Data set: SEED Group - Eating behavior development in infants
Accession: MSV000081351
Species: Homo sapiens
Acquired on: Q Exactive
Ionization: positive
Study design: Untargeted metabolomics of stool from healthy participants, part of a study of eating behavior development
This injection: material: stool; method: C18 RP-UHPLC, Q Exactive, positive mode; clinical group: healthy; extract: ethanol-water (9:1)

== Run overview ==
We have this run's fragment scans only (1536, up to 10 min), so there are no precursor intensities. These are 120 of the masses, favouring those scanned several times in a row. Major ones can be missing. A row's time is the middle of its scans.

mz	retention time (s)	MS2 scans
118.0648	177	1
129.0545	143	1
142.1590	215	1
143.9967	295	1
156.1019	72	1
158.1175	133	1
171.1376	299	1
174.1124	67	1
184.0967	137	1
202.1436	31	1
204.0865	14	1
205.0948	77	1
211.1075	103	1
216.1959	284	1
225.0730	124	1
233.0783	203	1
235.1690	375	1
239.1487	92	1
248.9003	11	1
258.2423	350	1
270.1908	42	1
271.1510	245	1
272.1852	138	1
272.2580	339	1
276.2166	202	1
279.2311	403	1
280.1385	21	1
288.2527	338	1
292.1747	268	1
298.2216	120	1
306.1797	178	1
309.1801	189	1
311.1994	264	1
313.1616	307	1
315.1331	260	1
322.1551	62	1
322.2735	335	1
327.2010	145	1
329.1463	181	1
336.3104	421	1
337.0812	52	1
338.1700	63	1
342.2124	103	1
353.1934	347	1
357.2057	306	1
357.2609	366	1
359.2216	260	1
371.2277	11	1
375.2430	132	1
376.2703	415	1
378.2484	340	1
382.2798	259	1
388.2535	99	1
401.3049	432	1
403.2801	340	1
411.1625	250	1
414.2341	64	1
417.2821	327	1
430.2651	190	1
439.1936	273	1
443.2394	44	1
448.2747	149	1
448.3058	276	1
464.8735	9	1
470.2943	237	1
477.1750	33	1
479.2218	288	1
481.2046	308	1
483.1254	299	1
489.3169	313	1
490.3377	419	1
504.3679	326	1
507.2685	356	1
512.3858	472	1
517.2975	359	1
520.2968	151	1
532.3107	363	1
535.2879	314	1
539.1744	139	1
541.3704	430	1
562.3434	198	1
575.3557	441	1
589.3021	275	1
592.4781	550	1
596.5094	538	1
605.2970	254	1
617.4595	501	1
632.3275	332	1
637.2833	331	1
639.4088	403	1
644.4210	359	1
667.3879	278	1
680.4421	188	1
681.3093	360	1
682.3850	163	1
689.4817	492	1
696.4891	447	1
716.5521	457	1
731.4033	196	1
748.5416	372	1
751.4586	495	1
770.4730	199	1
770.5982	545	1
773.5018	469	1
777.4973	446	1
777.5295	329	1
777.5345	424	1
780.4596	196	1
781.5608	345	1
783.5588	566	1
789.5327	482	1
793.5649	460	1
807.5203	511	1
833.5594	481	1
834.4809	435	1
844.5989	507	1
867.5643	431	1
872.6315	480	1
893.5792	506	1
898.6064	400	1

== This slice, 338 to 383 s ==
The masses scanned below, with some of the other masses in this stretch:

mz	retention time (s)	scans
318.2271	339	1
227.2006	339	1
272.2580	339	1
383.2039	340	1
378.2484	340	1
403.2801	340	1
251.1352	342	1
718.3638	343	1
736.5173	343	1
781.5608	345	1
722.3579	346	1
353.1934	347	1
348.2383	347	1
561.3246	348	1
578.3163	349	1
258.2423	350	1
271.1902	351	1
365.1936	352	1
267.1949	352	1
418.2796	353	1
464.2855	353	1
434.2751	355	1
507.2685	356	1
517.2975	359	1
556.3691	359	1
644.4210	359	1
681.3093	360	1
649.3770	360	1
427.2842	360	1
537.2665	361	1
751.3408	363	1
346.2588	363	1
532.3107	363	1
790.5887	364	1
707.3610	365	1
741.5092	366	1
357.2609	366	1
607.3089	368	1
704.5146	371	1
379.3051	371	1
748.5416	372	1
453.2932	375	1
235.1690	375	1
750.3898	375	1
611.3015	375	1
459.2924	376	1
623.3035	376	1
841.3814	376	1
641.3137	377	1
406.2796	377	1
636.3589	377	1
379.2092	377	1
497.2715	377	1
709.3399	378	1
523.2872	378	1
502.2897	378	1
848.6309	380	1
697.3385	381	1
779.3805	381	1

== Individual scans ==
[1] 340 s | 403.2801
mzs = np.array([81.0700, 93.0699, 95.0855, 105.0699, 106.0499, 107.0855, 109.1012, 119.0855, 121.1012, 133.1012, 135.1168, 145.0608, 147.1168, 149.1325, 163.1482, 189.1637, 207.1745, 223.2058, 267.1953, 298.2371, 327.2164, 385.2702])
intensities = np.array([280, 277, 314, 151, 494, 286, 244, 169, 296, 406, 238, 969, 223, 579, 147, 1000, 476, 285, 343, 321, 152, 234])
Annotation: Likely formula C20H38N2O6 ([M+H]+, ion C20H39N2O6+).
Possible structures for C20H38N2O6 [M+H]+ (probability): 0.11 CC(C)CCCCCCCCCC(O)CC(=O)NCC(=O)NC(CO)C(=O)O (in silico); 0.05 CCCCCCCCCCCCC(O)CC(=O)NCC(=O)NC(CO)C(=O)O (in silico); 0.84 something else
Peak formulas, by exact mass: 81.0700 C6H9+; 93.0699 C7H9+; 95.0855 C7H11+; 105.0699 C8H9+; 106.0499 C3H8NO3+; 107.0855 C8H11+; 109.1012 C8H13+; 119.0855 C9H11+; 121.1012 C9H13+; 135.1168 C10H15+; 145.0608 C5H9N2O3+; 147.1168 C11H15+; 149.1325 C11H17+; 163.1482 C12H19+; 189.1637 C14H21+; 207.1745 C14H23O+ loss of C6H16N2O5; 223.2058 C15H27O+ loss of C5H12N2O5; 267.1953 C16H27O3+ loss of C4H12N2O3; 298.2371 C17H32NO3+ loss of C3H7NO3; 327.2164 C18H31O5+ loss of C2H8N2O; 385.2702 C20H37N2O5+ loss of H2O

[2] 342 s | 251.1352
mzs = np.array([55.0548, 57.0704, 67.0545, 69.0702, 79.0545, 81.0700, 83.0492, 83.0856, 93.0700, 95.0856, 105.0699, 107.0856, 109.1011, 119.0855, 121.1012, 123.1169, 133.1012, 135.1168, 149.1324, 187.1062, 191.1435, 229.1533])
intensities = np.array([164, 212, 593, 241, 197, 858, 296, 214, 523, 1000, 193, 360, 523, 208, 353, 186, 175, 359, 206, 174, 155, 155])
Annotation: Fragments with one fitting formula: 123.1169 C9H15+, 121.1012 C9H13+, 109.1011 C8H13+, 107.0856 C8H11+, 95.0856 C7H11+, 93.0700 C7H9+, 83.0856 C6H11+, 83.0492 C5H7O+, 81.0700 C6H9+, 79.0545 C6H7+, 69.0702 C5H9+, 67.0545 C5H7+, 57.0704 C4H9+, 55.0548 C4H7+. Formula candidates: C14H17F2N2+, score 0.20.

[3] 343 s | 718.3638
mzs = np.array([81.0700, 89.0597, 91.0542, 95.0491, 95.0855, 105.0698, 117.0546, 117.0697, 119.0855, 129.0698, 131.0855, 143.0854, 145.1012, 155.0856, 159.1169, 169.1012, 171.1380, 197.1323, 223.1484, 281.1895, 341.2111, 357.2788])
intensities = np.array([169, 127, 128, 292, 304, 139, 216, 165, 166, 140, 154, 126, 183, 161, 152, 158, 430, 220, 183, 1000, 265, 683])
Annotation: Likely formula C34H52O15 ([M+NH4]+, ion C34H56NO15+).
Peak formulas, by exact mass: 81.0700 C6H9+; 89.0597 C4H9O2+; 91.0542 C7H7+; 95.0491 C6H7O+; 95.0855 C7H11+; 105.0698 C8H9+; 117.0546 C5H9O3+; 117.0697 C9H9+; 119.0855 C9H11+; 129.0698 C10H9+; 131.0855 C10H11+; 143.0854 C11H11+; 145.1012 C11H13+; 155.0856 C12H11+; 159.1169 C12H15+; 169.1012 C13H13+; 171.1380 C10H19O2+; 197.1323 C15H17+; 223.1484 C17H19+; 281.1895 C20H25O+; 341.2111 C22H29O3+; 357.2788 C24H37O2+

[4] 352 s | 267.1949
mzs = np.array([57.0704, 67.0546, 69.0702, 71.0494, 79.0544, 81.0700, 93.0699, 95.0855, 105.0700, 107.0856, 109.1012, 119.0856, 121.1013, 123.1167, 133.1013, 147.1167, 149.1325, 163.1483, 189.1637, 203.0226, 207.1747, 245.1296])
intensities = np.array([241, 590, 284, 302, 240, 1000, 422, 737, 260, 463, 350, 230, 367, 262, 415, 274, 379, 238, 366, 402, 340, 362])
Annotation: Ion formula C16H27O3+; adduct and structure open.
Peak formulas, by exact mass: 57.0704 C4H9+; 67.0546 C5H7+; 69.0702 C5H9+ loss of C11H18O3; 71.0494 C4H7O+ loss of C12H20O2; 79.0544 C6H7+ loss of C10H20O3; 81.0700 C6H9+ loss of C10H18O3; 93.0699 C7H9+ loss of C9H18O3; 95.0855 C7H11+ loss of C9H16O3; 105.0700 C8H9+ loss of C8H18O3; 107.0856 C8H11+ loss of C8H16O3; 109.1012 C8H13+ loss of C8H14O3; 119.0856 C9H11+ loss of C7H16O3; 121.1013 C9H13+ loss of C7H14O3; 123.1167 C9H15+ loss of C7H12O3; 147.1167 C11H15+ loss of C5H12O3; 149.1325 C11H17+ loss of C5H10O3; 163.1483 C12H19+ loss of C4H8O3; 189.1637 C14H21+ loss of C2H6O3; 207.1747 C14H23O+ loss of C2H4O2

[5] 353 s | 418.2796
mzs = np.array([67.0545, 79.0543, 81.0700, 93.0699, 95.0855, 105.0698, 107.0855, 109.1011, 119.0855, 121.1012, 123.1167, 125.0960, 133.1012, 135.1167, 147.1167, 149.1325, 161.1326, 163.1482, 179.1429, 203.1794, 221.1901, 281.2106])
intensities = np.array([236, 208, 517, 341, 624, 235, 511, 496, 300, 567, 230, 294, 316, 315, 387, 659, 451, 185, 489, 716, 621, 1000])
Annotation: Likely formula C21H36O7 ([M+NH4]+, ion C21H40NO7+).
Peak formulas, by exact mass: 67.0545 C5H7+; 79.0543 C6H7+; 81.0700 C6H9+; 93.0699 C7H9+; 95.0855 C7H11+; 105.0698 C8H9+; 107.0855 C8H11+; 109.1011 C8H13+; 119.0855 C9H11+; 121.1012 C9H13+; 123.1167 C9H15+; 125.0960 C8H13O+; 135.1167 C10H15+; 147.1167 C11H15+; 149.1325 C11H17+; 161.1326 C12H17+; 163.1482 C12H19+; 179.1429 C12H19O+; 203.1794 C15H23+; 221.1901 C15H25O+ loss of C6H15NO6; 281.2106 C17H29O3+ loss of C4H11NO4

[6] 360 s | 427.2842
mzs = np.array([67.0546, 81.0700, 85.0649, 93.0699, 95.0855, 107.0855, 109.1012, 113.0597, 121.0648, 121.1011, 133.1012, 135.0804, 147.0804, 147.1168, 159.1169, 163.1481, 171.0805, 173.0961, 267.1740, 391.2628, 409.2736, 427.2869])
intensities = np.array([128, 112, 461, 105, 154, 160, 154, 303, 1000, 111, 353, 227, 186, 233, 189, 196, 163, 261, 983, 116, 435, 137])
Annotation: Likely formula C27H38O4 ([M+H]+, ion C27H39O4+). Likely class: Steroids and steroid derivatives.
Peak formulas, by exact mass: 67.0546 C5H7+; 81.0700 C6H9+; 85.0649 C5H9O+; 93.0699 C7H9+; 95.0855 C7H11+; 107.0855 C8H11+; 109.1012 C8H13+; 113.0597 C6H9O2+; 121.0648 C8H9O+; 121.1011 C9H13+; 135.0804 C9H11O+; 147.0804 C10H11O+; 147.1168 C11H15+; 159.1169 C12H15+; 163.1481 C12H19+; 171.0805 C12H11O+; 173.0961 C12H13O+; 267.1740 C19H23O+ loss of C8H16O3; 391.2628 C27H35O2+ loss of 2 H2O; 409.2736 C27H37O3+ loss of H2O; 427.2869 precursor

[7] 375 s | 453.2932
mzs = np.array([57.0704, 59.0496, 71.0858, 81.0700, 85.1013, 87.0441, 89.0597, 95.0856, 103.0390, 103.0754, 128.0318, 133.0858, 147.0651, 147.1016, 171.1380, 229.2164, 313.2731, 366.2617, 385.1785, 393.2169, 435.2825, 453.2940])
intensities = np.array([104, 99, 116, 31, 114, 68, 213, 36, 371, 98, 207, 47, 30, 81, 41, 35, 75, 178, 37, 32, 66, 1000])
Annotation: Likely formula C22H42N2O6 ([M+Na]+, ion C22H42N2NaO6+). Likely class: Carboxylic acids and derivatives. A better scan would help confirm this.
Peak formulas, by exact mass: 57.0704 C4H9+; 59.0496 C3H7O+; 71.0858 C5H11+; 81.0700 C6H9+; 85.1013 C6H13+; 87.0441 C4H7O2+; 95.0856 C7H11+; 103.0390 C4H7O3+; 103.0754 C5H11O2+; 128.0318 C3H7NNaO3+; 147.0651 C6H11O4+; 147.1016 C7H15O3+; 171.1380 C10H19O2+; 229.2164 C14H29O2+; 313.2731 C19H37O3+ loss of C3H5N2NaO3; 366.2617 C19H37NNaO4+ loss of C3H5NO2; 435.2825 C22H40N2NaO5+ loss of H2O; 453.2940 precursor

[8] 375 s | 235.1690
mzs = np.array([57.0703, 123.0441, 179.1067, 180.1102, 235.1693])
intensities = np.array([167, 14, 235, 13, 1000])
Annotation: Likely 3,5-Ditert-butyl-4-hydroxybenzaldehyde, CC(C)(C)c1cc(C=O)cc(C(C)(C)C)c1O (C15H22O2, [M+H]+).
Possible structures for C15H22O2 [M+H]+ (probability): 0.88 3,5-Ditert-butyl-4-hydroxybenzaldehyde, CC(C)(C)c1cc(C=O)cc(C(C)(C)C)c1O; 0.06 3,5-Di-tert-butylsalicylaldehyde, CC(C)(C)c1cc(C=O)c(O)c(C(C)(C)C)c1; 0.06 something else
Peak formulas, by exact mass: 57.0703 C4H9+ (*C(C)(C)C); 123.0441 C7H7O2+ loss of C8H16; 179.1067 C11H15O2+ (*c1cc(C=O)cc(C(C)(C)C)c1O); 235.1693 precursor

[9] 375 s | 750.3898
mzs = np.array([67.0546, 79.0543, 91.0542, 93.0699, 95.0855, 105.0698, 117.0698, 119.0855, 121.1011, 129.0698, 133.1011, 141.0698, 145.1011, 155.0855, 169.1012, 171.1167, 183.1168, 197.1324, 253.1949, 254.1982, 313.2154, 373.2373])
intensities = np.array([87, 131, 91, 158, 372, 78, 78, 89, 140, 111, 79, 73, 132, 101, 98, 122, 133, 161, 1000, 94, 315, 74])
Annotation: Formula candidates: C35H60NO16+, score 0.63. The first would be C35H56O16 as [M+NH4]+. Under C35H60NO16+: assigned product ions: 373.2373 C23H33O4+, 313.2154 C21H29O2+, 253.1949 C19H25+, 197.1324 C15H17+, 183.1168 C14H15+, 171.1167 C13H15+, 169.1012 C13H13+, 155.0855 C12H11+, 145.1011 C11H13+, 141.0698 C11H9+, 129.0698 C10H9+, 121.1011 C9H13+, 119.0855 C9H11+, 117.0698 C9H9+, 105.0698 C8H9+, 95.0855 C7H11+, 93.0699 C7H9+, 91.0542 C7H7+, 79.0543 C6H7+, 67.0546 C5H7+.

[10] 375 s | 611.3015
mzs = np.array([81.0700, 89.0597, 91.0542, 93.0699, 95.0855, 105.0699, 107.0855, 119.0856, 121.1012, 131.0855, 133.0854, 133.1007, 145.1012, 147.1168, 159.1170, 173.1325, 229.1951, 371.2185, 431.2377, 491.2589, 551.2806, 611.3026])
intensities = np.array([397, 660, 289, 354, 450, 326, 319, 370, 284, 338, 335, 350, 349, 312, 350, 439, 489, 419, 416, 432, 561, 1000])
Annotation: Mass differences fit C2H4O2 to 551.2806, C6H12O6 to 431.2377. Fragments with one fitting formula: 173.1325 C13H17+, 159.1170 C12H15+, 147.1168 C11H15+, 145.1012 C11H13+, 131.0855 C10H11+, 121.1012 C9H13+, 119.0856 C9H11+, 107.0855 C8H11+, 105.0699 C8H9+, 95.0855 C7H11+, 93.0699 C7H9+, 91.0542 C7H7+, 89.0597 C4H9O2+, 81.0700 C6H9+. Formula candidates: C26H47N2O14+, score 0.14.

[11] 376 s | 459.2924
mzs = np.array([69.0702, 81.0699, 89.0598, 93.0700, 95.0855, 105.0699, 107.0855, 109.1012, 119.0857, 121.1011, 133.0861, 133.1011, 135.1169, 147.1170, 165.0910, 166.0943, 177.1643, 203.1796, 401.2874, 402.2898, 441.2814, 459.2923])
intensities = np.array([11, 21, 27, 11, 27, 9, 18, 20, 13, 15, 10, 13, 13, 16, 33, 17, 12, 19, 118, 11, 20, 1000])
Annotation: Tentatively CCCCCCCCCCOCCOCCOCCOCCOCCOCC(=O)O or a related isomer (C22H44O8, [M+Na]+). A better scan would help confirm this.
Peak formulas, by exact mass: 69.0702 C5H9+; 81.0699 C6H9+; 89.0598 C4H9O2+; 93.0700 C7H9+; 95.0855 C7H11+; 105.0699 C8H9+; 107.0855 C8H11+; 109.1012 C8H13+; 119.0857 C9H11+; 121.1011 C9H13+; 135.1169 C10H15+; 147.1170 C11H15+; 165.0910 C10H13O2+; 177.1643 C13H21+; 203.1796 C15H23+; 441.2814 C22H42NaO7+ loss of H2O; 459.2923 precursor

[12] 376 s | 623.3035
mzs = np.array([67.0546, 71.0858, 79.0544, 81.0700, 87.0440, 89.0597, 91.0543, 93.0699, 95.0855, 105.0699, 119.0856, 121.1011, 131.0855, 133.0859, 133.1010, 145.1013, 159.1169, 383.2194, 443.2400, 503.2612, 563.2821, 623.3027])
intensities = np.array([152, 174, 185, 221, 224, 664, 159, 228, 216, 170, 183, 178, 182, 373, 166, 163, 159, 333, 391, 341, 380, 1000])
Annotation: Mass differences fit C2H4O2 to 563.2821, C6H12O6 to 443.2400. Fragments with one fitting formula: 159.1169 C12H15+, 145.1013 C11H13+, 131.0855 C10H11+, 121.1011 C9H13+, 119.0856 C9H11+, 105.0699 C8H9+, 95.0855 C7H11+, 93.0699 C7H9+, 91.0543 C7H7+, 89.0597 C4H9O2+, 87.0440 C4H7O2+, 81.0700 C6H9+, 79.0544 C6H7+, 71.0858 C5H11+, 67.0546 C5H7+. Formula candidates: C30H48NaO12+, score 0.19.

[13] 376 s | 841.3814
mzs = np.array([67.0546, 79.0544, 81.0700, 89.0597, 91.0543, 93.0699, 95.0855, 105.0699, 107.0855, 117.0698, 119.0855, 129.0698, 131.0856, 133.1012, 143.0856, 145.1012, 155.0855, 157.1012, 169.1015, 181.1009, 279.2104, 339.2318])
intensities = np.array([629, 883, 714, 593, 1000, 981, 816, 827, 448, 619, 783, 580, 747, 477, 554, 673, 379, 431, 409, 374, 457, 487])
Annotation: Fragments with one fitting formula: 169.1015 C13H13+, 157.1012 C12H13+, 155.0855 C12H11+, 145.1012 C11H13+, 143.0856 C11H11+, 131.0856 C10H11+, 129.0698 C10H9+, 119.0855 C9H11+, 117.0698 C9H9+, 107.0855 C8H11+, 105.0699 C8H9+, 95.0855 C7H11+, 93.0699 C7H9+, 91.0543 C7H7+, 89.0597 C4H9O2+, 81.0700 C6H9+, 79.0544 C6H7+, 67.0546 C5H7+.

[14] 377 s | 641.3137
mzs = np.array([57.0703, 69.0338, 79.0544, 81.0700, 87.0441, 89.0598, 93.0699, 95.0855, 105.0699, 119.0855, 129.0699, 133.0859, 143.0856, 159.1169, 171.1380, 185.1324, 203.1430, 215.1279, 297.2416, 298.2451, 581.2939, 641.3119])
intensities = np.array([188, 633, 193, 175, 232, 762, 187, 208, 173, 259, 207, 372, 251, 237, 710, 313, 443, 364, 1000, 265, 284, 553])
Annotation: Mass differences fit C2H4O2 to 581.2939. Fragments with one fitting formula: 159.1169 C12H15+, 143.0856 C11H11+, 129.0699 C10H9+, 119.0855 C9H11+, 105.0699 C8H9+, 95.0855 C7H11+, 93.0699 C7H9+, 89.0598 C4H9O2+, 87.0441 C4H7O2+, 81.0700 C6H9+, 79.0544 C6H7+, 69.0338 C4H5O+, 57.0703 C4H9+. Formula candidates: C32H49O13+, score 0.19; C30H50NaO13+, score 0.09.

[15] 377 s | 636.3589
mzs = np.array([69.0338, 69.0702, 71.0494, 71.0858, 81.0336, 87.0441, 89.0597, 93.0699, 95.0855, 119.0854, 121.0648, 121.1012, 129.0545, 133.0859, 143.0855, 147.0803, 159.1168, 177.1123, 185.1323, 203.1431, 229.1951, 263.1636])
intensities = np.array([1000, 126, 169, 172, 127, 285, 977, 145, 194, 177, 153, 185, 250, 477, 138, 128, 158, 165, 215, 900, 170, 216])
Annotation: Formula candidates: C30H54NO13+, score 0.66. The first would be C30H50O13 as [M+NH4]+. Under C30H54NO13+: peaks explained: 263.1636 C16H23O3+, 229.1951 C17H25+, 203.1431 C14H19O+, 185.1323 C14H17+, 177.1123 C8H17O4+, 159.1168 C12H15+, 147.0803 C10H11O+, 143.0855 C11H11+, 129.0545 C6H9O3+, 121.1012 C9H13+, 121.0648 C8H9O+, 119.0854 C9H11+, 95.0855 C7H11+, 93.0699 C7H9+, 89.0597 C4H9O2+, 87.0441 C4H7O2+, 81.0336 C5H5O+, 71.0858 C5H11+, 71.0494 C4H7O+, 69.0702 C5H9+, 69.0338 C4H5O+.

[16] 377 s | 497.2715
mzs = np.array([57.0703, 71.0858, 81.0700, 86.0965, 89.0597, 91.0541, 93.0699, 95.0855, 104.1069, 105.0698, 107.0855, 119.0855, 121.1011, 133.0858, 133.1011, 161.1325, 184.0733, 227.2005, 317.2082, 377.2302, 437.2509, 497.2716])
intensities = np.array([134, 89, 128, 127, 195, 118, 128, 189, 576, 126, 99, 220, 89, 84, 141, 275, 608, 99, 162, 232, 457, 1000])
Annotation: Mass differences fit C2H4O2 to 437.2509, C6H12O6 to 317.2082. Fragments with one fitting formula: 161.1325 C12H17+, 121.1011 C9H13+, 119.0855 C9H11+, 107.0855 C8H11+, 105.0698 C8H9+, 104.1069 C5H14NO+, 95.0855 C7H11+, 93.0699 C7H9+, 91.0541 C7H7+, 89.0597 C4H9O2+, 86.0965 C5H12N+, 81.0700 C6H9+, 71.0858 C5H11+, 57.0703 C4H9+.

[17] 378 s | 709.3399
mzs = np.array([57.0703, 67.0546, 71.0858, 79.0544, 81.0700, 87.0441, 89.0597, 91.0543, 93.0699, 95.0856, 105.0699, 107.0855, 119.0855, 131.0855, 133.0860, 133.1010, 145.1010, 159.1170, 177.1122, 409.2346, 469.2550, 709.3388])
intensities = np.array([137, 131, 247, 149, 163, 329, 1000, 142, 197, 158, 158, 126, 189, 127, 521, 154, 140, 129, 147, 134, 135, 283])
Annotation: Fragments with one fitting formula: 159.1170 C12H15+, 145.1010 C11H13+, 131.0855 C10H11+, 119.0855 C9H11+, 107.0855 C8H11+, 105.0699 C8H9+, 95.0856 C7H11+, 93.0699 C7H9+, 91.0543 C7H7+, 89.0597 C4H9O2+, 87.0441 C4H7O2+, 81.0700 C6H9+, 79.0544 C6H7+, 71.0858 C5H11+, 67.0546 C5H7+, 57.0703 C4H9+. Formula candidates: C29H58O17P+, score 0.25; C31H53N2O16+, score 0.11.

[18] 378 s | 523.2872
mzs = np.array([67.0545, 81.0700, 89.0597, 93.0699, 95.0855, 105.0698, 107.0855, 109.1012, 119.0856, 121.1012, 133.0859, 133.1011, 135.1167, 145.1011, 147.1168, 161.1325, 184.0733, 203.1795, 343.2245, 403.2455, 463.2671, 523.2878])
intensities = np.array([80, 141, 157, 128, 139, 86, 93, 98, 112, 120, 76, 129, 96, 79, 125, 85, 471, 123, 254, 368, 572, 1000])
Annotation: Mass differences fit C2H4O2 to 463.2671, C6H12O6 to 343.2245. Fragments with one fitting formula: 161.1325 C12H17+, 147.1168 C11H15+, 145.1011 C11H13+, 135.1167 C10H15+, 121.1012 C9H13+, 119.0856 C9H11+, 109.1012 C8H13+, 107.0855 C8H11+, 105.0698 C8H9+, 95.0855 C7H11+, 93.0699 C7H9+, 89.0597 C4H9O2+, 81.0700 C6H9+, 67.0545 C5H7+.

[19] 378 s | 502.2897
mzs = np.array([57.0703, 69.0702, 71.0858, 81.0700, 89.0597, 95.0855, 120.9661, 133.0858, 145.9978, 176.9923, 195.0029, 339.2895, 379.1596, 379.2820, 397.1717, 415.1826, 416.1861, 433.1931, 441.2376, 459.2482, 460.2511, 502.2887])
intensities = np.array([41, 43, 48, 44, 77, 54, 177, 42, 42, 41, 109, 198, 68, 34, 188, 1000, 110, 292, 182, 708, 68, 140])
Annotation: Ion formula C23H46NNaO7P+; adduct and structure open.

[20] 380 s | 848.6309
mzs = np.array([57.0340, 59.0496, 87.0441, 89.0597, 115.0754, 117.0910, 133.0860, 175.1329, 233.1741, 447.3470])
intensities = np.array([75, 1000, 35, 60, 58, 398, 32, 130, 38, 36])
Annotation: Likely CC(O)COC(C)COC(C)COC(C)COC(C)COC(C)COC(C)COC(C)COC(C)COC(C)COC(C)COC(C)COC(C)COC(C)CO (C42H86O15, [M+NH4]+).
Possible structures for C42H86O15 [M+NH4]+ (probability): 0.78 CC(O)COC(C)COC(C)COC(C)COC(C)COC(C)COC(C)COC(C)COC(C)COC(C)COC(C)COC(C)COC(C)COC(C)CO; 0.22 something else
Peak formulas, by exact mass: 57.0340 C3H5O+; 59.0496 C3H7O+; 89.0597 C4H9O2+ (*COC(C)CO); 115.0754 C6H11O2+; 117.0910 C6H13O2+; 175.1329 C9H19O3+

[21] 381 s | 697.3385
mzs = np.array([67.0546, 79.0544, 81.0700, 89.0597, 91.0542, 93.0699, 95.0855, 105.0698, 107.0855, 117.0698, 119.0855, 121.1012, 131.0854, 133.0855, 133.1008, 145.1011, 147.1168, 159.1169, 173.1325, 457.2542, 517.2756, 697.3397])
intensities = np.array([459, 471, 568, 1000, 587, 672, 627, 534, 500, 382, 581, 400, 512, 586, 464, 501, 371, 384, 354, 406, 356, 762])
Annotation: Mass differences fit C6H12O6 to 517.2756. Fragments with one fitting formula: 173.1325 C13H17+, 159.1169 C12H15+, 147.1168 C11H15+, 145.1011 C11H13+, 131.0854 C10H11+, 121.1012 C9H13+, 119.0855 C9H11+, 117.0698 C9H9+, 107.0855 C8H11+, 105.0698 C8H9+, 95.0855 C7H11+, 93.0699 C7H9+, 91.0542 C7H7+, 89.0597 C4H9O2+, 81.0700 C6H9+, 79.0544 C6H7+, 67.0546 C5H7+. Formula candidates: C30H53N2O16+, score 0.27; C42H49O9+, score 0.09.

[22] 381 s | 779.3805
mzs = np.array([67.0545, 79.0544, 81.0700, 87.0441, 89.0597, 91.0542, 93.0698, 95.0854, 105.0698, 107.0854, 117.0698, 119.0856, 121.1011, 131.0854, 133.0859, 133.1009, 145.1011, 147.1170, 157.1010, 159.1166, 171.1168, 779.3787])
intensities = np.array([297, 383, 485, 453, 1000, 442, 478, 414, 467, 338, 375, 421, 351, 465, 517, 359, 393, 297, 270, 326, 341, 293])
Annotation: Fragments with one fitting formula: 171.1168 C13H15+, 159.1166 C12H15+, 157.1010 C12H13+, 147.1170 C11H15+, 145.1011 C11H13+, 131.0854 C10H11+, 121.1011 C9H13+, 119.0856 C9H11+, 117.0698 C9H9+, 107.0854 C8H11+, 105.0698 C8H9+, 95.0854 C7H11+, 93.0698 C7H9+, 91.0542 C7H7+, 89.0597 C4H9O2+, 87.0441 C4H7O2+, 81.0700 C6H9+, 79.0544 C6H7+, 67.0545 C5H7+.

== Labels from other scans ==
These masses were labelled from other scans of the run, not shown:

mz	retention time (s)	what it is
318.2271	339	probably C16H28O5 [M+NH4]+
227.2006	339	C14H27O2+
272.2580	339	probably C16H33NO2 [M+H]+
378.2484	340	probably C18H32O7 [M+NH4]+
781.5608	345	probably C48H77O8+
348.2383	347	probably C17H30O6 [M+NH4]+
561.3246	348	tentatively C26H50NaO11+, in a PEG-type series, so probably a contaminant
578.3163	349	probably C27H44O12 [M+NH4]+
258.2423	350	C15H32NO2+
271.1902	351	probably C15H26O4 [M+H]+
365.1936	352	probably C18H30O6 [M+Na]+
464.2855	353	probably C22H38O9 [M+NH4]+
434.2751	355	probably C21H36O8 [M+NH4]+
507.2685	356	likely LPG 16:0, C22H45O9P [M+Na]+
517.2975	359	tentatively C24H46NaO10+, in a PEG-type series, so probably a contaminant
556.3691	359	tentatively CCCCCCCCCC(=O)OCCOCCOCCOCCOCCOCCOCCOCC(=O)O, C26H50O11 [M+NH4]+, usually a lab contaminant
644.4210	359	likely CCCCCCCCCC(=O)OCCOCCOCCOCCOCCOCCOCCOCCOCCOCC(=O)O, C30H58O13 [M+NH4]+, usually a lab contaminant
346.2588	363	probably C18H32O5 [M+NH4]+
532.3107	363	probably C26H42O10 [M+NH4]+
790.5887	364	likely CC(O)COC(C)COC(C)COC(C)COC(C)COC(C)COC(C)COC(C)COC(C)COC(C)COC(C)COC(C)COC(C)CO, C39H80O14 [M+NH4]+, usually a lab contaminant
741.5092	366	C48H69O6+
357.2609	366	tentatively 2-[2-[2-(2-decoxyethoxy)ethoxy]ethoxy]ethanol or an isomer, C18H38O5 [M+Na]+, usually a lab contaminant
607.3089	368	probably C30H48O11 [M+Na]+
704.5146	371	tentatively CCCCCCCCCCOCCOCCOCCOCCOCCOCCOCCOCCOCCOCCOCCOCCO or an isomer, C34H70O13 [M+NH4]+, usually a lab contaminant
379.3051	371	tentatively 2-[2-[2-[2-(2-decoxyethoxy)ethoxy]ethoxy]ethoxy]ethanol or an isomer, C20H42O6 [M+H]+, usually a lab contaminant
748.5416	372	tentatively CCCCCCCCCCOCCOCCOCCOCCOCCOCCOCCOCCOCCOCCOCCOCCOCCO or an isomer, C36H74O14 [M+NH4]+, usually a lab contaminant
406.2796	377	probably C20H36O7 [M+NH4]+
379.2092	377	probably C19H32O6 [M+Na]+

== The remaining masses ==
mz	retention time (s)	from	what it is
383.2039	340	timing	probably [M+Na]+ of the molecule that gives 378.2484 (C18H32O7)
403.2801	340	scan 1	probably C20H38N2O6 [M+H]+
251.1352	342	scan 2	unknown
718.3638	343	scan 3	probably C34H52O15 [M+NH4]+
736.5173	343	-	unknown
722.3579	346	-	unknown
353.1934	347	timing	probably [M+Na]+ of the molecule that gives 348.2383 (C17H30O6)
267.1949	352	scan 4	C16H27O3+
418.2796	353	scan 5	probably C21H36O7 [M+NH4]+
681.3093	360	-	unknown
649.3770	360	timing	probably [M+Na]+ of the molecule that gives 644.4210 (C30H58O13), usually a lab contaminant
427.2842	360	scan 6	probably C27H38O4 [M+H]+
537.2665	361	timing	probably [M+Na]+ of the molecule that gives 532.3107 (C26H42O10)
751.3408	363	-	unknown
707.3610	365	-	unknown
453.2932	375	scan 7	probably C22H42N2O6 [M+Na]+
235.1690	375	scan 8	likely 3,5-Ditert-butyl-4-hydroxybenzaldehyde, C15H22O2 [M+H]+, usually a lab contaminant
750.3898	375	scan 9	unknown
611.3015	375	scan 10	unknown
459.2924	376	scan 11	tentatively CCCCCCCCCCOCCOCCOCCOCCOCCOCC(=O)O or an isomer, C22H44O8 [M+Na]+, usually a lab contaminant
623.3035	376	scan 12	unknown
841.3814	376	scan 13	unknown
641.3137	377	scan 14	unknown
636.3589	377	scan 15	unknown
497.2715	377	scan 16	unknown
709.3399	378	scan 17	unknown
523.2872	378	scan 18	unknown
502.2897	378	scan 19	probably C23H46NNaO7P+
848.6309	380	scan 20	likely CC(O)COC(C)COC(C)COC(C)COC(C)COC(C)COC(C)COC(C)COC(C)COC(C)COC(C)COC(C)COC(C)COC(C)CO, C42H86O15 [M+NH4]+, usually a lab contaminant
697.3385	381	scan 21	unknown
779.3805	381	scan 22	unknown

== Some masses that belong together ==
- At 340 s, 2 masses probably come from one molecule, C18H32O7: 378.2484 [M+NH4]+ and 383.2039 [M+Na]+.
- At 347 s, 2 masses probably come from one molecule, C17H30O6: 348.2383 [M+NH4]+ and 353.1934 [M+Na]+.
- At 359 s, 2 masses probably come from one molecule, likely CCCCCCCCCC(=O)OCCOCCOCCOCCOCCOCCOCCOCCOCCOCC(=O)O (C30H58O13), usually a lab contaminant: 644.4210 [M+NH4]+ and 649.3770 [M+Na]+.
- At 363 s, 2 masses probably come from one molecule, C26H42O10: 532.3107 [M+NH4]+ and 537.2665 [M+Na]+.